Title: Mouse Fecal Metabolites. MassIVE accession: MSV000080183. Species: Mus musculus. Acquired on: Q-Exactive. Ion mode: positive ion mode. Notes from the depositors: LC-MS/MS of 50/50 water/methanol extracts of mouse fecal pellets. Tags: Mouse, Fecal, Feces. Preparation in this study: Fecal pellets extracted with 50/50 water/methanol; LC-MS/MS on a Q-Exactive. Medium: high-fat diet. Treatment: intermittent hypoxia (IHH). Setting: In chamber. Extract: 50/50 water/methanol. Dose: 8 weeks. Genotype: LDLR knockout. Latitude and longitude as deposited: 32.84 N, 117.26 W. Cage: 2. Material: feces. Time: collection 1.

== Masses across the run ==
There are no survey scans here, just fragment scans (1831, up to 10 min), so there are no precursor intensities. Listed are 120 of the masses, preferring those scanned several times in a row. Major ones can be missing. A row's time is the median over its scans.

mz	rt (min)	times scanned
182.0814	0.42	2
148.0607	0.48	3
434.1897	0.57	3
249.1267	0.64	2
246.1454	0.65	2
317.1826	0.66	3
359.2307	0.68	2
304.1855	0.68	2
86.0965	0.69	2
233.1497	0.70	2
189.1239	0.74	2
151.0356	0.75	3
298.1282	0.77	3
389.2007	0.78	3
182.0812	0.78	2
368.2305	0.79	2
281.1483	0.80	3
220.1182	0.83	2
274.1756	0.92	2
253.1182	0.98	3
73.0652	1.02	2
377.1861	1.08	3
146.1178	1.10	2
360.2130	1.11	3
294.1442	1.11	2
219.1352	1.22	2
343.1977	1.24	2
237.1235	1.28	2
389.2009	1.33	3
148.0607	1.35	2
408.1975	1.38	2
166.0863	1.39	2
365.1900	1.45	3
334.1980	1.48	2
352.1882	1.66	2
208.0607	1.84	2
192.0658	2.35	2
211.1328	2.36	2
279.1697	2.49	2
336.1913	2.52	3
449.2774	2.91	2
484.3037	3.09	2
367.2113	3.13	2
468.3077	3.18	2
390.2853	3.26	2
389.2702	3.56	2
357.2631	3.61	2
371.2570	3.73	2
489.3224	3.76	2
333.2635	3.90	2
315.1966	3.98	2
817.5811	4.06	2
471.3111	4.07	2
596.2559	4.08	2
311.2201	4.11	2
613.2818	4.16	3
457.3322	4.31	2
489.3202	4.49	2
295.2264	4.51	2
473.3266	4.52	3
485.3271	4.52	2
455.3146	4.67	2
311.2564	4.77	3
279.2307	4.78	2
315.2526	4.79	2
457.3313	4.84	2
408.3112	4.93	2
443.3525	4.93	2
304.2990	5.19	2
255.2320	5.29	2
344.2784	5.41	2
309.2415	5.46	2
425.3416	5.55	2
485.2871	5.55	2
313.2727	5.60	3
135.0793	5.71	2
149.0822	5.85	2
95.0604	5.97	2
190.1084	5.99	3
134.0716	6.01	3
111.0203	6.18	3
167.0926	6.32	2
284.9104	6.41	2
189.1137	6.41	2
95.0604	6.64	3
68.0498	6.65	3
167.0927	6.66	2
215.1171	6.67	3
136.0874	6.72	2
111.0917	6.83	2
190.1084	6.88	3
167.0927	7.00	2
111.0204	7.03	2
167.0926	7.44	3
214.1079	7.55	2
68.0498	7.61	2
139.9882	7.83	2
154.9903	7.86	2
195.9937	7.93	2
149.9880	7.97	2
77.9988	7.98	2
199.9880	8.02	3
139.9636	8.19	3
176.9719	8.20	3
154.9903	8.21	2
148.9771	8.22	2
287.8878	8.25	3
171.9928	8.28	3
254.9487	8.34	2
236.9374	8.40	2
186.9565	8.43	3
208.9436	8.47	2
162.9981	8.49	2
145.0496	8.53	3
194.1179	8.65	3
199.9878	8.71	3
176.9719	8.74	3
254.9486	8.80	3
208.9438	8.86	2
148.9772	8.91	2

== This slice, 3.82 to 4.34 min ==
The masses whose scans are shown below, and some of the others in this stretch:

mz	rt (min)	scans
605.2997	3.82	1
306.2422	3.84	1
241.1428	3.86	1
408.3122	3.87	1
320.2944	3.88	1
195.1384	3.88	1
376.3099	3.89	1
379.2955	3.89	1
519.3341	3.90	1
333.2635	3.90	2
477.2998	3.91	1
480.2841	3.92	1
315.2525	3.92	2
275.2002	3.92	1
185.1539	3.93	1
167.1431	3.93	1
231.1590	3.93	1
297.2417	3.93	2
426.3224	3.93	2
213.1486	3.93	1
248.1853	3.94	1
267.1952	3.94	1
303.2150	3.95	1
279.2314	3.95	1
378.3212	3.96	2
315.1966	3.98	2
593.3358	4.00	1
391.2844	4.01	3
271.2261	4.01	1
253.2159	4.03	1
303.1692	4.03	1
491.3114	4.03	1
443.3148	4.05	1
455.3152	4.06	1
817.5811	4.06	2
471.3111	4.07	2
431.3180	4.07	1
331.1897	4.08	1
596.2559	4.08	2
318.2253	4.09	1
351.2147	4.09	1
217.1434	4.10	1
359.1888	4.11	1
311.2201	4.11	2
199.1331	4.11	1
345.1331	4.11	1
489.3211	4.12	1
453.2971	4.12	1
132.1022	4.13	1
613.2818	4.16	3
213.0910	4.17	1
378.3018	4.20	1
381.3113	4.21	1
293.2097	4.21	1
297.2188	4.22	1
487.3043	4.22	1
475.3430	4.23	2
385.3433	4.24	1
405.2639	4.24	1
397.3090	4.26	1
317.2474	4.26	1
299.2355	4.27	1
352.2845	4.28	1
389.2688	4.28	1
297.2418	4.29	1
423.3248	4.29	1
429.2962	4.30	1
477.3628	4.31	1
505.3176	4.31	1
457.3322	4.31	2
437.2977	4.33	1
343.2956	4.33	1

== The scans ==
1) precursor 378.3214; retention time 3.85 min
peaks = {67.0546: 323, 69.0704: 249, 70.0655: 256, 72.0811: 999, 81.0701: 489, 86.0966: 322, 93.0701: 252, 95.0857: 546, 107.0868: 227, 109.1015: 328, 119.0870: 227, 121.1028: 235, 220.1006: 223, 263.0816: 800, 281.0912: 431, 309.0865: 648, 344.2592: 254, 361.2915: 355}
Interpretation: Tentative composition C20H44NO5+. A better scan would help confirm this.

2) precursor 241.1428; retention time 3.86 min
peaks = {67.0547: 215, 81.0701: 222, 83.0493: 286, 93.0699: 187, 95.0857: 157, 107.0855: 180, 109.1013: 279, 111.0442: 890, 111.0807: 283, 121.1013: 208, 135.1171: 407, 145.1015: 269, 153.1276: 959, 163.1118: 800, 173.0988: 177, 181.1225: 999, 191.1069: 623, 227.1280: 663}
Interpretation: Likely formula C13H20O4 ([M+H]+, ion C13H21O4+).
Assigned peaks:
- m/z 67.0547 C5H7+
- m/z 81.0701 C6H9+
- m/z 83.0493 C5H7O+
- m/z 93.0699 C7H9+
- m/z 95.0857 C7H11+
- m/z 107.0855 C8H11+
- m/z 109.1013 C8H13+
- m/z 111.0442 C6H7O2+
- m/z 111.0807 C7H11O+
- m/z 135.1171 C10H15+
- m/z 145.1015 C11H13+
- m/z 153.1276 C10H17O+
- m/z 163.1118 C11H15O+
- m/z 181.1225 C11H17O2+
- m/z 191.1069 C12H15O2+
- m/z 227.1280 C12H19O4+
Candidates for C13H20O4 [M+H]+, with the chance of each:
- methyl 7-(3-hydroxy-5-oxocyclopenten-1-yl)heptanoate, COC(=O)CCCCCCC1=CC(O)CC1=O (0.09)
- methyl 7-(2,5-dioxocyclopentyl)heptanoate, COC(=O)CCCCCCC1C(=O)CCC1=O (0.09)
- methyl 7-(2-methyl-5-oxo-2H-furan-4-yl)heptanoate, COC(=O)CCCCCCC1=CC(C)OC1=O (0.04)
- methyl 7-(4-hydroxy-5-oxocyclopenten-1-yl)heptanoate, COC(=O)CCCCCCC1=CCC(O)C1=O (0.04)
- none of these (0.74)

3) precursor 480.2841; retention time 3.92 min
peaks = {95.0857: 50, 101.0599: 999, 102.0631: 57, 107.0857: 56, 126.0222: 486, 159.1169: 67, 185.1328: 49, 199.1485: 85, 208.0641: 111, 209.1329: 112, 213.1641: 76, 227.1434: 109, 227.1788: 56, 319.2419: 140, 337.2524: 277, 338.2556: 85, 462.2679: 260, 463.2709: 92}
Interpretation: Fragments with one fitting formula: 159.1169 C12H15+, 107.0857 C8H11+.

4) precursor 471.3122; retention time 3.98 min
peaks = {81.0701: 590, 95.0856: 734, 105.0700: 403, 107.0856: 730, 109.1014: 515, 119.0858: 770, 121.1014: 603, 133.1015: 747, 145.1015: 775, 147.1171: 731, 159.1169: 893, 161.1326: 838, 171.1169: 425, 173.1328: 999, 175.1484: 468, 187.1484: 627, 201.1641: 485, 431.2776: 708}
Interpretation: Likely formula C29H42O5 ([M+H]+, ion C29H43O5+).
Assigned peaks:
- m/z 81.0701 C6H9+
- m/z 95.0856 C7H11+
- m/z 105.0700 C8H9+
- m/z 107.0856 C8H11+
- m/z 109.1014 C8H13+
- m/z 119.0858 C9H11+
- m/z 133.1015 C10H13+
- m/z 145.1015 C11H13+
- m/z 147.1171 C11H15+
- m/z 159.1169 C12H15+
- m/z 161.1326 C12H17+
- m/z 171.1169 C13H15+
- m/z 173.1328 C13H17+
- m/z 175.1484 C13H19+
- m/z 187.1484 C14H19+
- m/z 201.1641 C15H21+
- m/z 431.2776 C26H39O5+

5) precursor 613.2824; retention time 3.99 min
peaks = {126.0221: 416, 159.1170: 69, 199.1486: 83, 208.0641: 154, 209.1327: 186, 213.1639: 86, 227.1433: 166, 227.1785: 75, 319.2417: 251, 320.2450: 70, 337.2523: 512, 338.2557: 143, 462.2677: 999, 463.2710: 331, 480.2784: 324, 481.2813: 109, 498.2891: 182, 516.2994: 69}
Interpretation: Tentatively 3-Sulfocholyltaurine, CC(CCC(=O)NCCS(=O)(=O)O)C1CCC2C3C(O)CC4CC(OS(=O)(=O)O)CCC4(C)C3CC(O)C12C or a related isomer (C26H45NO10S2, [M+NH4]+). Likely class: Steroids and steroid derivatives.
Assigned peaks:
- m/z 126.0221 C2H8NO3S+
- m/z 159.1170 C12H15+
- m/z 199.1486 C15H19+
- m/z 208.0641 C7H14NO4S+
- m/z 213.1639 C16H21+
- m/z 227.1433 C16H19O+
- m/z 227.1785 C17H23+
- m/z 498.2891 C23H48NO6S2+
- m/z 516.2994 C26H46NO7S+
Candidates for C26H45NO10S2 [M+NH4]+, with the chance of each:
- 3-Sulfocholyltaurine, CC(CCC(=O)NCCS(=O)(=O)O)C1CCC2C3C(O)CC4CC(OS(=O)(=O)O)CCC4(C)C3CC(O)C12C (0.28)
- CC(CCC(=O)NCCS(=O)(=O)O)C1CCC2C3C(OS(=O)(=O)O)CC4CC(O)CCC4(C)C3CC(O)C12C (0.14)
- CC(CCC(=O)NCCS(=O)(=O)O)C1CCC2C3C(O)CC4CC(O)CCC4(C)C3CC(OS(=O)(=O)O)C12C (in silico) (0.03)
- none of these (0.55)

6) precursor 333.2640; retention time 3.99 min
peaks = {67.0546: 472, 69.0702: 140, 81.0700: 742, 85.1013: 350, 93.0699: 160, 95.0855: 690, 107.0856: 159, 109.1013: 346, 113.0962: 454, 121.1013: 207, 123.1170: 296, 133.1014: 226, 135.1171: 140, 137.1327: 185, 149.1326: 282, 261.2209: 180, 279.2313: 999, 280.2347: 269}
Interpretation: Likely formula C18H36O5 ([M+H]+, ion C18H37O5+). A better scan would help confirm this.
Assigned peaks:
- m/z 67.0546 C5H7+
- m/z 69.0702 C5H9+
- m/z 81.0700 C6H9+
- m/z 85.1013 C6H13+
- m/z 93.0699 C7H9+
- m/z 95.0855 C7H11+
- m/z 107.0856 C8H11+
- m/z 109.1013 C8H13+
- m/z 113.0962 C7H13O+
- m/z 123.1170 C9H15+
- m/z 133.1014 C10H13+
- m/z 135.1171 C10H15+
- m/z 137.1327 C10H17+
- m/z 149.1326 C11H17+
- m/z 261.2209 C18H29O+
- m/z 279.2313 C18H31O2+

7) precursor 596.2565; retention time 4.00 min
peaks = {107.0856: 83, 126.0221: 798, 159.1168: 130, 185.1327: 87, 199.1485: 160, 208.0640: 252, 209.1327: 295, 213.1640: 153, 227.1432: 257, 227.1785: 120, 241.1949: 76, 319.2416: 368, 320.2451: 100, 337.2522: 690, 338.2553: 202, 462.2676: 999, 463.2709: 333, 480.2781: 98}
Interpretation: Appears at about the same time as scan 5, and the two masses fit one molecule, C26H45NO10S2, as [M+NH4]+ there and [M+H]+ here. Tentatively 3-Sulfocholyltaurine, CC(CCC(=O)NCCS(=O)(=O)O)C1CCC2C3C(O)CC4CC(OS(=O)(=O)O)CCC4(C)C3CC(O)C12C or a related isomer (C26H45NO10S2, [M+H]+). Likely class: Steroids and steroid derivatives.
Assigned peaks:
- m/z 107.0856 C8H11+
- m/z 126.0221 C2H8NO3S+
- m/z 159.1168 C12H15+
- m/z 185.1327 C14H17+
- m/z 199.1485 C15H19+
- m/z 208.0640 C7H14NO4S+
- m/z 209.1327 C16H17+
- m/z 213.1640 C16H21+
- m/z 227.1432 C16H19O+
- m/z 227.1785 C17H23+
- m/z 241.1949 C18H25+
- m/z 319.2416 C24H31+
- m/z 337.2522 C24H33O+
Candidates for C26H45NO10S2 [M+H]+, with the chance of each:
- 3-Sulfocholyltaurine, CC(CCC(=O)NCCS(=O)(=O)O)C1CCC2C3C(O)CC4CC(OS(=O)(=O)O)CCC4(C)C3CC(O)C12C (0.40)
- CC(CCC(=O)NCCS(=O)(=O)O)C1CCC2C3C(OS(=O)(=O)O)CC4CC(O)CCC4(C)C3CC(O)C12C (0.13)
- CC(CCC(=O)NCCS(=O)(=O)O)C1CCC2C3C(OS(=O)(=O)O)C(O)C4CC(O)CCC4(C)C3CCC12C (0.06)
- none of these (0.41)

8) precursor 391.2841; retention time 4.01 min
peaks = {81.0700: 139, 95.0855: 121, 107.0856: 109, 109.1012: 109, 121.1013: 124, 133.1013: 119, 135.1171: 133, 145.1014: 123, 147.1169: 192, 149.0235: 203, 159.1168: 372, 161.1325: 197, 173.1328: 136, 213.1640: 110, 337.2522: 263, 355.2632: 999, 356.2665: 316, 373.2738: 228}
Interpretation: Likely formula C24H38O4 ([M+H]+, ion C24H39O4+). Likely class: Steroids and steroid derivatives.
Assigned peaks:
- m/z 81.0700 C6H9+
- m/z 95.0855 C7H11+
- m/z 107.0856 C8H11+
- m/z 109.1012 C8H13+
- m/z 133.1013 C10H13+
- m/z 135.1171 C10H15+
- m/z 145.1014 C11H13+
- m/z 147.1169 C11H15+
- m/z 149.0235 C8H5O3+
- m/z 159.1168 C12H15+
- m/z 161.1325 C12H17+
- m/z 173.1328 C13H17+
- m/z 213.1640 C16H21+
- m/z 337.2522 C24H33O+
- m/z 355.2632 C24H35O2+
- m/z 373.2738 C24H37O3+
Candidates for C24H38O4 [M+H]+, with the chance of each:
- 3beta,6beta-Dihydroxychol-4-en-24-oic Acid, CC(CCC(=O)O)C1CCC2C3CC(O)C4=CC(O)CCC4(C)C3CCC12C (0.06)
- 3beta,7beta-Dihydroxychol-5-en-24-oic Acid, CC(CCC(=O)O)C1CCC2C3C(O)C=C4CC(O)CCC4(C)C3CCC12C (0.06)
- none of these (0.88)

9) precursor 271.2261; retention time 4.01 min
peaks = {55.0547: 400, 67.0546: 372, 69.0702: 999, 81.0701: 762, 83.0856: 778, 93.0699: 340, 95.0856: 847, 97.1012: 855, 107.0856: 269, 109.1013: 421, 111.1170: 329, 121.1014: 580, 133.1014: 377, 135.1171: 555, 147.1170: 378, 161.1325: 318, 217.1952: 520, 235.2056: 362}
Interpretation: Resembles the [M+H]+ spectrum of 16-hydroxypalmitic acid (O=C(O)CCCCCCCCCCCCCCCO, m/z 273.2424); the precursor differs by -H2. 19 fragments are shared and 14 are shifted. So [M+H]+ of C16H30O3. Suggests two fewer hydrogens (one more ring or double bond). The formula is firmer than the structure.
Assigned peaks:
- m/z 55.0547 C4H7+
- m/z 67.0546 C5H7+
- m/z 69.0702 C5H9+
- m/z 81.0701 C6H9+
- m/z 83.0856 C6H11+
- m/z 93.0699 C7H9+
- m/z 95.0856 C7H11+
- m/z 97.1012 C7H13+
- m/z 107.0856 C8H11+
- m/z 109.1013 C8H13+
- m/z 111.1170 C8H15+
- m/z 133.1014 C10H13+
- m/z 135.1171 C10H15+
- m/z 147.1170 C11H15+
- m/z 217.1952 C16H25+
- m/z 235.2056 C16H27O+

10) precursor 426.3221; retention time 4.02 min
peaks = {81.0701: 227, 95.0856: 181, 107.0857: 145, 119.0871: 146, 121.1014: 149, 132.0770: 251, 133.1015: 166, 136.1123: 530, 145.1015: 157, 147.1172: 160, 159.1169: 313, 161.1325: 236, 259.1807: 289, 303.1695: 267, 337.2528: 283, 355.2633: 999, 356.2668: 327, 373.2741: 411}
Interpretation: Ion formula C24H44NO5+; adduct and structure open. Likely class: Steroids and steroid derivatives.
Assigned peaks:
- m/z 81.0701 C6H9+
- m/z 95.0856 C7H11+
- m/z 107.0857 C8H11+
- m/z 133.1015 C10H13+
- m/z 145.1015 C11H13+
- m/z 147.1172 C11H15+
- m/z 159.1169 C12H15+
- m/z 161.1325 C12H17+
- m/z 337.2528 C24H33O+
- m/z 355.2633 C24H35O2+
- m/z 373.2741 C24H37O3+

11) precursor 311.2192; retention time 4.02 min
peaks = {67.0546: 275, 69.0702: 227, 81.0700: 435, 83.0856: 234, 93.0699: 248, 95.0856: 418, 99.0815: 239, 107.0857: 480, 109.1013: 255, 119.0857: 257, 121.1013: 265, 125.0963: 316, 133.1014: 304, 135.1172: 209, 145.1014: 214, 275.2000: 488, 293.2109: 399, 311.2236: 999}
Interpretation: Ion formula C18H31O4+; adduct and structure open. Likely class: Fatty Acyls.
Assigned peaks:
- m/z 67.0546 C5H7+
- m/z 69.0702 C5H9+
- m/z 81.0700 C6H9+
- m/z 83.0856 C6H11+
- m/z 93.0699 C7H9+
- m/z 95.0856 C7H11+
- m/z 99.0815 C6H11O+
- m/z 107.0857 C8H11+
- m/z 109.1013 C8H13+
- m/z 119.0857 C9H11+
- m/z 125.0963 C8H13O+
- m/z 133.1014 C10H13+
- m/z 135.1172 C10H15+
- m/z 145.1014 C11H13+
- m/z 275.2000 C18H27O2+
- m/z 293.2109 C18H29O3+
- m/z 311.2236 C18H31O4+ precursor

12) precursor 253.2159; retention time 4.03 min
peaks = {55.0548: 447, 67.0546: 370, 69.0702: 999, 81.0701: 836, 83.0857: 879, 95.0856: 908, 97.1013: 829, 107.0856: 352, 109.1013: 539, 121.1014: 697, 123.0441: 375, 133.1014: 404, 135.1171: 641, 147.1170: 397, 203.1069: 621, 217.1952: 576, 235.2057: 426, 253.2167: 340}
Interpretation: Comes out with scan 9, and together they fit one molecule, C16H30O3, as [M+H]+ there and [M+H-H2O]+ here. That would make the ion C16H29O2+.
Assigned peaks:
- m/z 55.0548 C4H7+
- m/z 67.0546 C5H7+
- m/z 69.0702 C5H9+
- m/z 81.0701 C6H9+
- m/z 83.0857 C6H11+
- m/z 95.0856 C7H11+
- m/z 97.1013 C7H13+
- m/z 107.0856 C8H11+
- m/z 109.1013 C8H13+
- m/z 133.1014 C10H13+
- m/z 135.1171 C10H15+
- m/z 217.1952 C16H25+
- m/z 235.2057 C16H27O+
- m/z 253.2167 C16H29O2+ precursor

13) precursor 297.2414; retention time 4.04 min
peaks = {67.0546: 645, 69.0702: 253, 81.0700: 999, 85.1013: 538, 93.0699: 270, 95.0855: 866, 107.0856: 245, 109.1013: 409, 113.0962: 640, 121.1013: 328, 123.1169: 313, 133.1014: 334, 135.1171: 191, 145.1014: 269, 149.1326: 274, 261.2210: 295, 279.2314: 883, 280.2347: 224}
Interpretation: Appears at about the same time as scan 6, and together they fit one molecule, C18H36O5, as [M+H]+ there and [M+H-2H2O]+ here. So this ion is probably C18H33O3+.
Assigned peaks:
- m/z 67.0546 C5H7+
- m/z 69.0702 C5H9+
- m/z 81.0700 C6H9+
- m/z 85.1013 C6H13+
- m/z 93.0699 C7H9+
- m/z 95.0855 C7H11+
- m/z 107.0856 C8H11+
- m/z 109.1013 C8H13+
- m/z 113.0962 C7H13O+
- m/z 123.1169 C9H15+
- m/z 133.1014 C10H13+
- m/z 135.1171 C10H15+
- m/z 145.1014 C11H13+
- m/z 149.1326 C11H17+
- m/z 261.2210 C18H29O+
- m/z 279.2314 C18H31O2+

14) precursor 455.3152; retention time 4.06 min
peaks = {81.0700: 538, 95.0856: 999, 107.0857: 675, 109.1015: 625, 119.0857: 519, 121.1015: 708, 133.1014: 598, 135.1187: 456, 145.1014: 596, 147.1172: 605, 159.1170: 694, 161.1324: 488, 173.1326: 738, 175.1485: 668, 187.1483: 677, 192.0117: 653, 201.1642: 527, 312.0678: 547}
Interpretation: Fragments with one fitting formula: 173.1326 C13H17+, 161.1324 C12H17+, 159.1170 C12H15+, 147.1172 C11H15+, 145.1014 C11H13+, 133.1014 C10H13+, 119.0857 C9H11+, 109.1015 C8H13+, 107.0857 C8H11+, 95.0856 C7H11+, 81.0700 C6H9+.

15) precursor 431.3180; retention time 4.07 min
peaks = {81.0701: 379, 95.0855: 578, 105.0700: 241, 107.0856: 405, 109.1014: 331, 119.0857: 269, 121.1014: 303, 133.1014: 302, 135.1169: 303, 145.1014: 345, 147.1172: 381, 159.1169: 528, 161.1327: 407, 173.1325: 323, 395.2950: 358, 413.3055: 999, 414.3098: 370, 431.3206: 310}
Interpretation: Formula only (level 4): ion C27H43O4+; adduct uncertain.
Assigned peaks:
- m/z 81.0701 C6H9+
- m/z 95.0855 C7H11+
- m/z 105.0700 C8H9+
- m/z 107.0856 C8H11+
- m/z 109.1014 C8H13+
- m/z 119.0857 C9H11+
- m/z 133.1014 C10H13+
- m/z 135.1169 C10H15+
- m/z 145.1014 C11H13+
- m/z 147.1172 C11H15+
- m/z 159.1169 C12H15+
- m/z 161.1327 C12H17+
- m/z 173.1325 C13H17+
- m/z 395.2950 C27H39O2+
- m/z 413.3055 C27H41O3+
- m/z 431.3206 C27H43O4+ precursor

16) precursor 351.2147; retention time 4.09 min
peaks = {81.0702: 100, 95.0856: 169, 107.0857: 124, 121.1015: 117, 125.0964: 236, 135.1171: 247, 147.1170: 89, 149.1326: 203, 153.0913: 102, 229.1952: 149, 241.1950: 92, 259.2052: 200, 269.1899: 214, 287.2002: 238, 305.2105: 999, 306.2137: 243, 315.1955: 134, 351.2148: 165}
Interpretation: Likely formula C20H30O5 ([M+H]+, ion C20H31O5+).
Assigned peaks:
- m/z 81.0702 C6H9+
- m/z 95.0856 C7H11+
- m/z 107.0857 C8H11+
- m/z 125.0964 C8H13O+
- m/z 135.1171 C10H15+
- m/z 147.1170 C11H15+
- m/z 149.1326 C11H17+
- m/z 153.0913 C9H13O2+
- m/z 229.1952 C17H25+
- m/z 241.1950 C18H25+
- m/z 259.2052 C18H27O+
- m/z 269.1899 C19H25O+
- m/z 287.2002 C19H27O2+
- m/z 305.2105 C19H29O3+
- m/z 315.1955 C20H27O3+
- m/z 351.2148 C20H31O5+ precursor

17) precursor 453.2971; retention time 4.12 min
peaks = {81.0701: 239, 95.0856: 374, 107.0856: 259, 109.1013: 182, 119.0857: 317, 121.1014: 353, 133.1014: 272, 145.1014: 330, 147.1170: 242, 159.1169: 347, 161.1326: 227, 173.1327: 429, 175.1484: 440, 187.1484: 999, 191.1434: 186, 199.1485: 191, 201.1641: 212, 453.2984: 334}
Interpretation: Appears at about the same time as scan 4, and the two masses fit one molecule, C29H42O5, as [M+H]+ there and [M+H-H2O]+ here. The ion is then C29H41O4+.
Assigned peaks:
- m/z 81.0701 C6H9+
- m/z 95.0856 C7H11+
- m/z 107.0856 C8H11+
- m/z 109.1013 C8H13+
- m/z 119.0857 C9H11+
- m/z 133.1014 C10H13+
- m/z 145.1014 C11H13+
- m/z 147.1170 C11H15+
- m/z 159.1169 C12H15+
- m/z 161.1326 C12H17+
- m/z 173.1327 C13H17+
- m/z 175.1484 C13H19+
- m/z 187.1484 C14H19+
- m/z 199.1485 C15H19+
- m/z 453.2984 C29H41O4+ precursor

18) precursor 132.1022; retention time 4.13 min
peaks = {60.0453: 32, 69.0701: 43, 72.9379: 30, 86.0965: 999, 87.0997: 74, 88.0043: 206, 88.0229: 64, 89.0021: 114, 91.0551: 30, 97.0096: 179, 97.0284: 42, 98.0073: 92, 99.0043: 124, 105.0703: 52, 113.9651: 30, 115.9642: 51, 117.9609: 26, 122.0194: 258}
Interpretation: Likely formula C6H13NO2 ([M+H]+, ion C6H14NO2+). Likely class: Carboxylic acids and derivatives.
Assigned peaks:
- m/z 69.0701 C5H9+
- m/z 86.0965 C5H12N+
Candidates for C6H13NO2 [M+H]+, with the chance of each:
- Leucine, CC(C)CC(N)C(=O)O (0.16)
- Isoleucine, CCC(C)C(N)C(=O)O (0.08)
- none of these (0.76)

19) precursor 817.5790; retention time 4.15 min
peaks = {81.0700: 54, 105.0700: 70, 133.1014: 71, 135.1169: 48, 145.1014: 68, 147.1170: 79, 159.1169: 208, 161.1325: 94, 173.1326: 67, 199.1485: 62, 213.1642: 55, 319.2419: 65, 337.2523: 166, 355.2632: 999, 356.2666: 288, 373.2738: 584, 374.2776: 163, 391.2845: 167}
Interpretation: Tentative composition C48H81O10+.
Assigned peaks:
- m/z 81.0700 C6H9+
- m/z 105.0700 C8H9+
- m/z 133.1014 C10H13+
- m/z 135.1169 C10H15+
- m/z 145.1014 C11H13+
- m/z 147.1170 C11H15+
- m/z 159.1169 C12H15+
- m/z 161.1325 C12H17+
- m/z 173.1326 C13H17+
- m/z 199.1485 C15H19+
- m/z 213.1642 C16H21+
- m/z 319.2419 C24H31+
- m/z 337.2523 C24H33O+
- m/z 355.2632 C24H35O2+
- m/z 373.2738 C24H37O3+
- m/z 391.2845 C24H39O4+

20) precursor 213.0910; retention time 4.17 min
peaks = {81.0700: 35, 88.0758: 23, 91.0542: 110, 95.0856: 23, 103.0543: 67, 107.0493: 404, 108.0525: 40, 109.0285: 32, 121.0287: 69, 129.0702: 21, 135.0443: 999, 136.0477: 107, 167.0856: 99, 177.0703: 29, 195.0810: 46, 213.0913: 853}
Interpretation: Ion formula C14H13O2+; adduct and structure open. Likely class: Stilbenes.
Assigned peaks:
- m/z 91.0542 C7H7+
- m/z 103.0543 C8H7+
- m/z 107.0493 C7H7O+
- m/z 121.0287 C7H5O2+
- m/z 135.0443 C8H7O2+
- m/z 167.0856 C13H11+
- m/z 195.0810 C14H11O+
- m/z 213.0913 C14H13O2+ precursor

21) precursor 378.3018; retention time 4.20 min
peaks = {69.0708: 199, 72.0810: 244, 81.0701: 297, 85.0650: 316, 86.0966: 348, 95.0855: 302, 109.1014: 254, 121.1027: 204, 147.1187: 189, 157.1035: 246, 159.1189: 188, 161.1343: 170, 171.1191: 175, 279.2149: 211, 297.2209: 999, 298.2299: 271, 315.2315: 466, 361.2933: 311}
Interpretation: Ion formula C23H40NO3+; adduct and structure open. Likely class: Steroids and steroid derivatives.
Assigned peaks:
- m/z 69.0708 C5H9+
- m/z 81.0701 C6H9+
- m/z 85.0650 C5H9O+
- m/z 95.0855 C7H11+
- m/z 109.1014 C8H13+
- m/z 297.2209 C21H29O+
- m/z 315.2315 C21H31O2+

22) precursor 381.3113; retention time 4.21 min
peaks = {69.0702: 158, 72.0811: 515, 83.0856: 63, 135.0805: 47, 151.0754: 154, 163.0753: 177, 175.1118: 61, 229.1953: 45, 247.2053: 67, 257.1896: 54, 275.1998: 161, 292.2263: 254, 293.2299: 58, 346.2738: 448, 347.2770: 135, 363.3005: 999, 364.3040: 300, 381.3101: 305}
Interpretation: Ion formula C22H41N2O3+; adduct and structure open.
Assigned peaks:
- m/z 69.0702 C5H9+
- m/z 72.0811 C4H10N+
- m/z 83.0856 C6H11+
- m/z 135.0805 C9H11O+
- m/z 151.0754 C9H11O2+
- m/z 163.0753 C10H11O2+
- m/z 175.1118 C12H15O+
- m/z 247.2053 C17H27O+
- m/z 292.2263 C18H30NO2+
- m/z 346.2738 C22H36NO2+
- m/z 363.3005 C22H39N2O2+
- m/z 381.3101 C22H41N2O3+ precursor

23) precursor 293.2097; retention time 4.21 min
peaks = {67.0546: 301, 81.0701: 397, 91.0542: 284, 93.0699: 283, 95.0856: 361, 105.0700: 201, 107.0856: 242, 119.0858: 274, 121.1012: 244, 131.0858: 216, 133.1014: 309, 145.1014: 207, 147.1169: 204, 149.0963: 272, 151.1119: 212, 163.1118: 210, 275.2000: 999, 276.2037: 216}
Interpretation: Ion formula C18H29O3+; adduct and structure open. Likely class: Fatty Acyls.
Assigned peaks:
- m/z 67.0546 C5H7+
- m/z 81.0701 C6H9+
- m/z 91.0542 C7H7+
- m/z 93.0699 C7H9+
- m/z 95.0856 C7H11+
- m/z 105.0700 C8H9+
- m/z 107.0856 C8H11+
- m/z 119.0858 C9H11+
- m/z 131.0858 C10H11+
- m/z 133.1014 C10H13+
- m/z 145.1014 C11H13+
- m/z 147.1169 C11H15+
- m/z 149.0963 C10H13O+
- m/z 151.1119 C10H15O+
- m/z 163.1118 C11H15O+
- m/z 275.2000 C18H27O2+

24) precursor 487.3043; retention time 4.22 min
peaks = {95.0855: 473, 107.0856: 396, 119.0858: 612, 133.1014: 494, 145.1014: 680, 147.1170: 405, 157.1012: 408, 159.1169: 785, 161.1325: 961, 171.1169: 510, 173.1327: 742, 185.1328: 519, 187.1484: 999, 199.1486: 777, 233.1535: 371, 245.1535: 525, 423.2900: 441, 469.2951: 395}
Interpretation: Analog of ilexgeninA (CC1CCC2(C(=O)O)CCC3(C)C(=CCC4C5(C)CCC(O)C(C)(C(=O)O)C5CCC43C)C2C1(C)O); mass difference -16.0313, -CH4. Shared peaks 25, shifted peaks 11. Formula C29H42O6, [M+H]+. The scaffold is a hypothesis.
Assigned peaks:
- m/z 95.0855 C7H11+
- m/z 107.0856 C8H11+
- m/z 119.0858 C9H11+
- m/z 133.1014 C10H13+
- m/z 145.1014 C11H13+
- m/z 147.1170 C11H15+
- m/z 157.1012 C12H13+
- m/z 159.1169 C12H15+
- m/z 161.1325 C12H17+
- m/z 171.1169 C13H15+
- m/z 173.1327 C13H17+
- m/z 185.1328 C14H17+
- m/z 187.1484 C14H19+
- m/z 199.1486 C15H19+
- m/z 423.2900 C28H39O3+
- m/z 469.2951 C29H41O5+

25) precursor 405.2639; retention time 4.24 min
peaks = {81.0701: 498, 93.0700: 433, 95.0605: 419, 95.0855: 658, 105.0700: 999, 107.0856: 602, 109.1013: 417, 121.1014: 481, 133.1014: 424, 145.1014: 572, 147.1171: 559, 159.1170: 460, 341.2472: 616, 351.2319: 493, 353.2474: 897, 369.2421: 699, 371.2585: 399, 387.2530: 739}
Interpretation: Level 3: related to the [M+H]+ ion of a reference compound, COC(=O)CCC(C)C1CCC2C3C(=O)C(O)C4CC(O)CCC4(C)C3CCC12C, with -CH4 (-16.0313 Da). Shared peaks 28, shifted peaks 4. So [M+H]+ of C24H36O5. Treat the relationship as a lead only.
Assigned peaks:
- m/z 81.0701 C6H9+
- m/z 93.0700 C7H9+
- m/z 95.0855 C7H11+
- m/z 105.0700 C8H9+
- m/z 107.0856 C8H11+
- m/z 109.1013 C8H13+
- m/z 133.1014 C10H13+
- m/z 145.1014 C11H13+
- m/z 147.1171 C11H15+
- m/z 159.1170 C12H15+
- m/z 341.2472 C23H33O2+
- m/z 351.2319 C24H31O2+
- m/z 369.2421 C24H33O3+
- m/z 387.2530 C24H35O4+

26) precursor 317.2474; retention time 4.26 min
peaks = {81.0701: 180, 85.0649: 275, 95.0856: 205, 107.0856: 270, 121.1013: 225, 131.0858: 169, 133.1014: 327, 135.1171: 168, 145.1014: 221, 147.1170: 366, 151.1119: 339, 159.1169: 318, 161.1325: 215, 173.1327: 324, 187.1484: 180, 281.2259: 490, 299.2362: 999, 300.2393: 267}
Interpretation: [M+H]+ of C21H32O2. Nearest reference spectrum pregnenolone, CC(=O)C1CCC2C3CC=C4CC(O)CCC4(C)C3CCC12C; the fit is partial, so an isomer is as likely. Compound class: Lipids and lipid-like molecules / Steroids and steroid derivatives.
Assigned peaks:
- m/z 81.0701 C6H9+
- m/z 85.0649 C5H9O+
- m/z 95.0856 C7H11+
- m/z 107.0856 C8H11+
- m/z 131.0858 C10H11+
- m/z 133.1014 C10H13+
- m/z 135.1171 C10H15+
- m/z 145.1014 C11H13+
- m/z 147.1170 C11H15+
- m/z 151.1119 C10H15O+
- m/z 159.1169 C12H15+
- m/z 161.1325 C12H17+
- m/z 173.1327 C13H17+
- m/z 187.1484 C14H19+
- m/z 281.2259 C21H29+
- m/z 299.2362 C21H31O+

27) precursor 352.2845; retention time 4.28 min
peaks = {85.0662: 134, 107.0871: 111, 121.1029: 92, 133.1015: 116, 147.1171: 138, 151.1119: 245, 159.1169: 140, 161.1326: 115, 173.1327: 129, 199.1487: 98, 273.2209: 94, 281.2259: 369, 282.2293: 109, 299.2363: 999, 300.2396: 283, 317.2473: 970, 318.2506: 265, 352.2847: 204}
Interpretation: Likely formula C21H34O3 ([M+NH4]+, ion C21H38NO3+). Likely class: Steroids and steroid derivatives.
Assigned peaks:
- m/z 133.1015 C10H13+
- m/z 147.1171 C11H15+
- m/z 151.1119 C10H15O+
- m/z 159.1169 C12H15+
- m/z 161.1326 C12H17+
- m/z 173.1327 C13H17+
- m/z 273.2209 C19H29O+
- m/z 281.2259 C21H29+
- m/z 299.2363 C21H31O+
- m/z 317.2473 C21H33O2+
- m/z 352.2847 C21H38NO3+ precursor
Candidates for C21H34O3 [M+NH4]+, with the chance of each:
- 5alpha-pregnan-3alpha,11beta-diol-20-one, CC(=O)C1CCC2C3CCC4CC(O)CCC4(C)C3C(O)CC12C (0.14)
- CC(=O)C1CCC2C3CC(O)C4CC(O)CCC4(C)C3CCC12C (0.10)
- 3alpha,12alpha-Dihydroxy-5beta-pregnan-20-one, CC(=O)C1CCC2C3CCC4CC(O)CCC4(C)C3CC(O)C12C (0.04)
- CC(=O)C1(O)CCC2C3CCC4CC(O)CCC4(C)C3CCC21C (0.04)
- none of these (0.68)

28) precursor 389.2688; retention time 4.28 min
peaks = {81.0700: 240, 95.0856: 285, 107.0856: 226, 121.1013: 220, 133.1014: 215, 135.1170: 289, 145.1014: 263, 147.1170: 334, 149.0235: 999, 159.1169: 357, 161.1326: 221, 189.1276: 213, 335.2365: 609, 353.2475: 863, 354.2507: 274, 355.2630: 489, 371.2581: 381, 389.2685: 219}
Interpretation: Ion formula C24H37O4+; adduct and structure open. Likely class: Steroids and steroid derivatives.
Assigned peaks:
- m/z 81.0700 C6H9+
- m/z 95.0856 C7H11+
- m/z 107.0856 C8H11+
- m/z 133.1014 C10H13+
- m/z 135.1170 C10H15+
- m/z 145.1014 C11H13+
- m/z 147.1170 C11H15+
- m/z 149.0235 C8H5O3+
- m/z 159.1169 C12H15+
- m/z 161.1326 C12H17+
- m/z 189.1276 C13H17O+
- m/z 335.2365 C24H31O+
- m/z 353.2475 C24H33O2+
- m/z 371.2581 C24H35O3+
- m/z 389.2685 C24H37O4+ precursor

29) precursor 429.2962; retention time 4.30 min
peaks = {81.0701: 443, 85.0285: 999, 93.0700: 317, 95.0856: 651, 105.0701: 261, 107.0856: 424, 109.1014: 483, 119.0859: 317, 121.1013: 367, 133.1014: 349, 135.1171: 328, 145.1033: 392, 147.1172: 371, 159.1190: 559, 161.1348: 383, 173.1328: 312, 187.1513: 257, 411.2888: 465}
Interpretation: Ion formula C27H41O4+; adduct and structure open.
Assigned peaks:
- m/z 81.0701 C6H9+
- m/z 85.0285 C4H5O2+
- m/z 93.0700 C7H9+
- m/z 95.0856 C7H11+
- m/z 105.0701 C8H9+
- m/z 107.0856 C8H11+
- m/z 109.1014 C8H13+
- m/z 119.0859 C9H11+
- m/z 133.1014 C10H13+
- m/z 135.1171 C10H15+
- m/z 147.1172 C11H15+
- m/z 173.1328 C13H17+
- m/z 411.2888 C27H39O3+

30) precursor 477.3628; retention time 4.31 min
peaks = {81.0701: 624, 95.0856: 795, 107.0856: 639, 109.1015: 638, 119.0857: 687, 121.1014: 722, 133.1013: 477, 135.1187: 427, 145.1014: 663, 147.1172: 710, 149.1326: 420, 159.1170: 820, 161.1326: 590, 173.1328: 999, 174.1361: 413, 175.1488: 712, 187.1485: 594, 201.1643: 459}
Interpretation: Tentative composition C26H50N2NaO4+. Another ion of the same compound would help confirm this.
Assigned peaks:
- m/z 81.0701 C6H9+
- m/z 95.0856 C7H11+
- m/z 107.0856 C8H11+
- m/z 109.1015 C8H13+
- m/z 119.0857 C9H11+
- m/z 133.1013 C10H13+
- m/z 145.1014 C11H13+
- m/z 147.1172 C11H15+
- m/z 149.1326 C11H17+
- m/z 159.1170 C12H15+
- m/z 161.1326 C12H17+
- m/z 173.1328 C13H17+
- m/z 175.1488 C13H19+
- m/z 187.1485 C14H19+
- m/z 201.1643 C15H21+

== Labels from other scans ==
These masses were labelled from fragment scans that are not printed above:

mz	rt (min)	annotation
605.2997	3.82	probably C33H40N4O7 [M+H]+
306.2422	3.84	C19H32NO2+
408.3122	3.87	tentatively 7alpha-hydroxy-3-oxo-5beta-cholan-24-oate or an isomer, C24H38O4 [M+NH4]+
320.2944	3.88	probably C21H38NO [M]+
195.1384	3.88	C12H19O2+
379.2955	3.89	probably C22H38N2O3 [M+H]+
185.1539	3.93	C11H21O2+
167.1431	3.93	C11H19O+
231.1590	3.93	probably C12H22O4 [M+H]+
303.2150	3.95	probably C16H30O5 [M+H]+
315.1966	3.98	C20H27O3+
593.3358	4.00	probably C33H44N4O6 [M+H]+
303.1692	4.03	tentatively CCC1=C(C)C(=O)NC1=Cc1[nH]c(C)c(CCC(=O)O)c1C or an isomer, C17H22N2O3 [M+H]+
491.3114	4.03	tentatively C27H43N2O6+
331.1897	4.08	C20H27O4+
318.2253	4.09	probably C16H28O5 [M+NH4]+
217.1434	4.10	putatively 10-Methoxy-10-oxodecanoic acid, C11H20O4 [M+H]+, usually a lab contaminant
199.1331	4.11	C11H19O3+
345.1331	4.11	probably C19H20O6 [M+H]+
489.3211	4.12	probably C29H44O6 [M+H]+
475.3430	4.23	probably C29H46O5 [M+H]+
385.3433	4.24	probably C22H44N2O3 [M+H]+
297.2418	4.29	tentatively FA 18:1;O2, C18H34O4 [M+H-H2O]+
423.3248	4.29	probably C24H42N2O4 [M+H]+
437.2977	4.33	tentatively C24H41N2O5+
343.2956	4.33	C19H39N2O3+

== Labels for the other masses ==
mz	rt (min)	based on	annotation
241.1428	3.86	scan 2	probably C13H20O4 [M+H]+
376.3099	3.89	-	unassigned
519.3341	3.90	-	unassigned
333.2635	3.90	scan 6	probably C18H36O5 [M+H]+
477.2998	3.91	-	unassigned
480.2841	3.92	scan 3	unassigned
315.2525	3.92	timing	probably [M+H-H2O]+ of the molecule that gives 333.2635 (C18H36O5)
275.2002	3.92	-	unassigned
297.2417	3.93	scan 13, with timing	probably [M+H-2H2O]+ of the molecule that gives 333.2635 (C18H36O5)
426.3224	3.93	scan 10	C24H44NO5+
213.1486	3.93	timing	probably [M+H-H2O]+ of the molecule that gives 231.1590 (C12H22O4)
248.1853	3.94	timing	probably [M+NH4]+ of the molecule that gives 231.1590 (C12H22O4)
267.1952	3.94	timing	probably [M+H-2H2O]+ of the molecule that gives 303.2150 (C16H30O5)
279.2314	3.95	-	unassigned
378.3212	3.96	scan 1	tentatively C20H44NO5+
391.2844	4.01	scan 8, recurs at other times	probably C24H38O4 [M+H]+ (perhaps background, or a peak's tail)
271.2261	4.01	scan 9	probably C16H30O3 [M+H]+
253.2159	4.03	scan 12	C16H29O2+
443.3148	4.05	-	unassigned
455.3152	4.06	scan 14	unassigned
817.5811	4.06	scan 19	tentatively C48H81O10+
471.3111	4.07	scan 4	probably C29H42O5 [M+H]+
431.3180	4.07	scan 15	C27H43O4+
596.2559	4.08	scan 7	tentatively 3-Sulfocholyltaurine or an isomer, C26H45NO10S2 [M+H]+
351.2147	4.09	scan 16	probably C20H30O5 [M+H]+
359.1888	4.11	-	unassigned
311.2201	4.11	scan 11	C18H31O4+
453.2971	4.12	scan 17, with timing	probably [M+H-2H2O]+ of the molecule that gives 489.3211 (C29H44O6)
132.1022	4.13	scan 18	probably C6H13NO2 [M+H]+
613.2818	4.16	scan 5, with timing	probably [M+NH4]+ of the molecule that gives 596.2559 (tentatively 3-Sulfocholyltaurine or an isomer)
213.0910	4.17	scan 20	C14H13O2+
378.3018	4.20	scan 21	C23H40NO3+
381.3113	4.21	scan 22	C22H41N2O3+
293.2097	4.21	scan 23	C18H29O3+
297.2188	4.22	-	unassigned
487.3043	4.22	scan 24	probably C29H42O6 [M+H]+
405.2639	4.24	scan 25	probably C24H36O5 [M+H]+
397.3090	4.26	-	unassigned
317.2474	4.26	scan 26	tentatively pregnenolone or an isomer, C21H32O2 [M+H]+
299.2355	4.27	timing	probably [M+H-H2O]+ of the molecule that gives 317.2474 (tentatively pregnenolone or an isomer)
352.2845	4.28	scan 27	probably C21H34O3 [M+NH4]+
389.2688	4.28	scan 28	C24H37O4+
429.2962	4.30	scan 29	C27H41O4+
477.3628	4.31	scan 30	tentatively C26H50N2NaO4+
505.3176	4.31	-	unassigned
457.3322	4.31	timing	probably [M+H-H2O]+ of the molecule that gives 475.3430 (C29H46O5)

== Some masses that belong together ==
- At 3.90 min, 3 masses probably come from one molecule, C18H36O5: 333.2635 [M+H]+, 315.2525 [M+H-H2O]+ and 297.2417 [M+H-2H2O]+.
- At 3.93 min, 3 masses probably come from one molecule, C12H22O4: 231.1590 [M+H]+, 248.1853 [M+NH4]+ and 213.1486 [M+H-H2O]+.
- At 3.95 min, 2 masses probably come from one molecule, C16H30O5: 303.2150 [M+H]+ and 267.1952 [M+H-2H2O]+.
- At 4.08 min, 2 masses probably come from one molecule, tentatively 3-Sulfocholyltaurine or an isomer (C26H45NO10S2): 596.2559 [M+H]+ and 613.2818 [M+NH4]+.
- At 4.12 min, 2 masses probably come from one molecule, C29H44O6: 489.3211 [M+H]+ and 453.2971 [M+H-2H2O]+.
- At 4.23 min, 2 masses probably come from one molecule, C29H46O5: 475.3430 [M+H]+ and 457.3322 [M+H-H2O]+.
- At 4.26 min, 2 masses probably come from one molecule, tentatively pregnenolone or an isomer (C21H32O2): 317.2474 [M+H]+ and 299.2355 [M+H-H2O]+.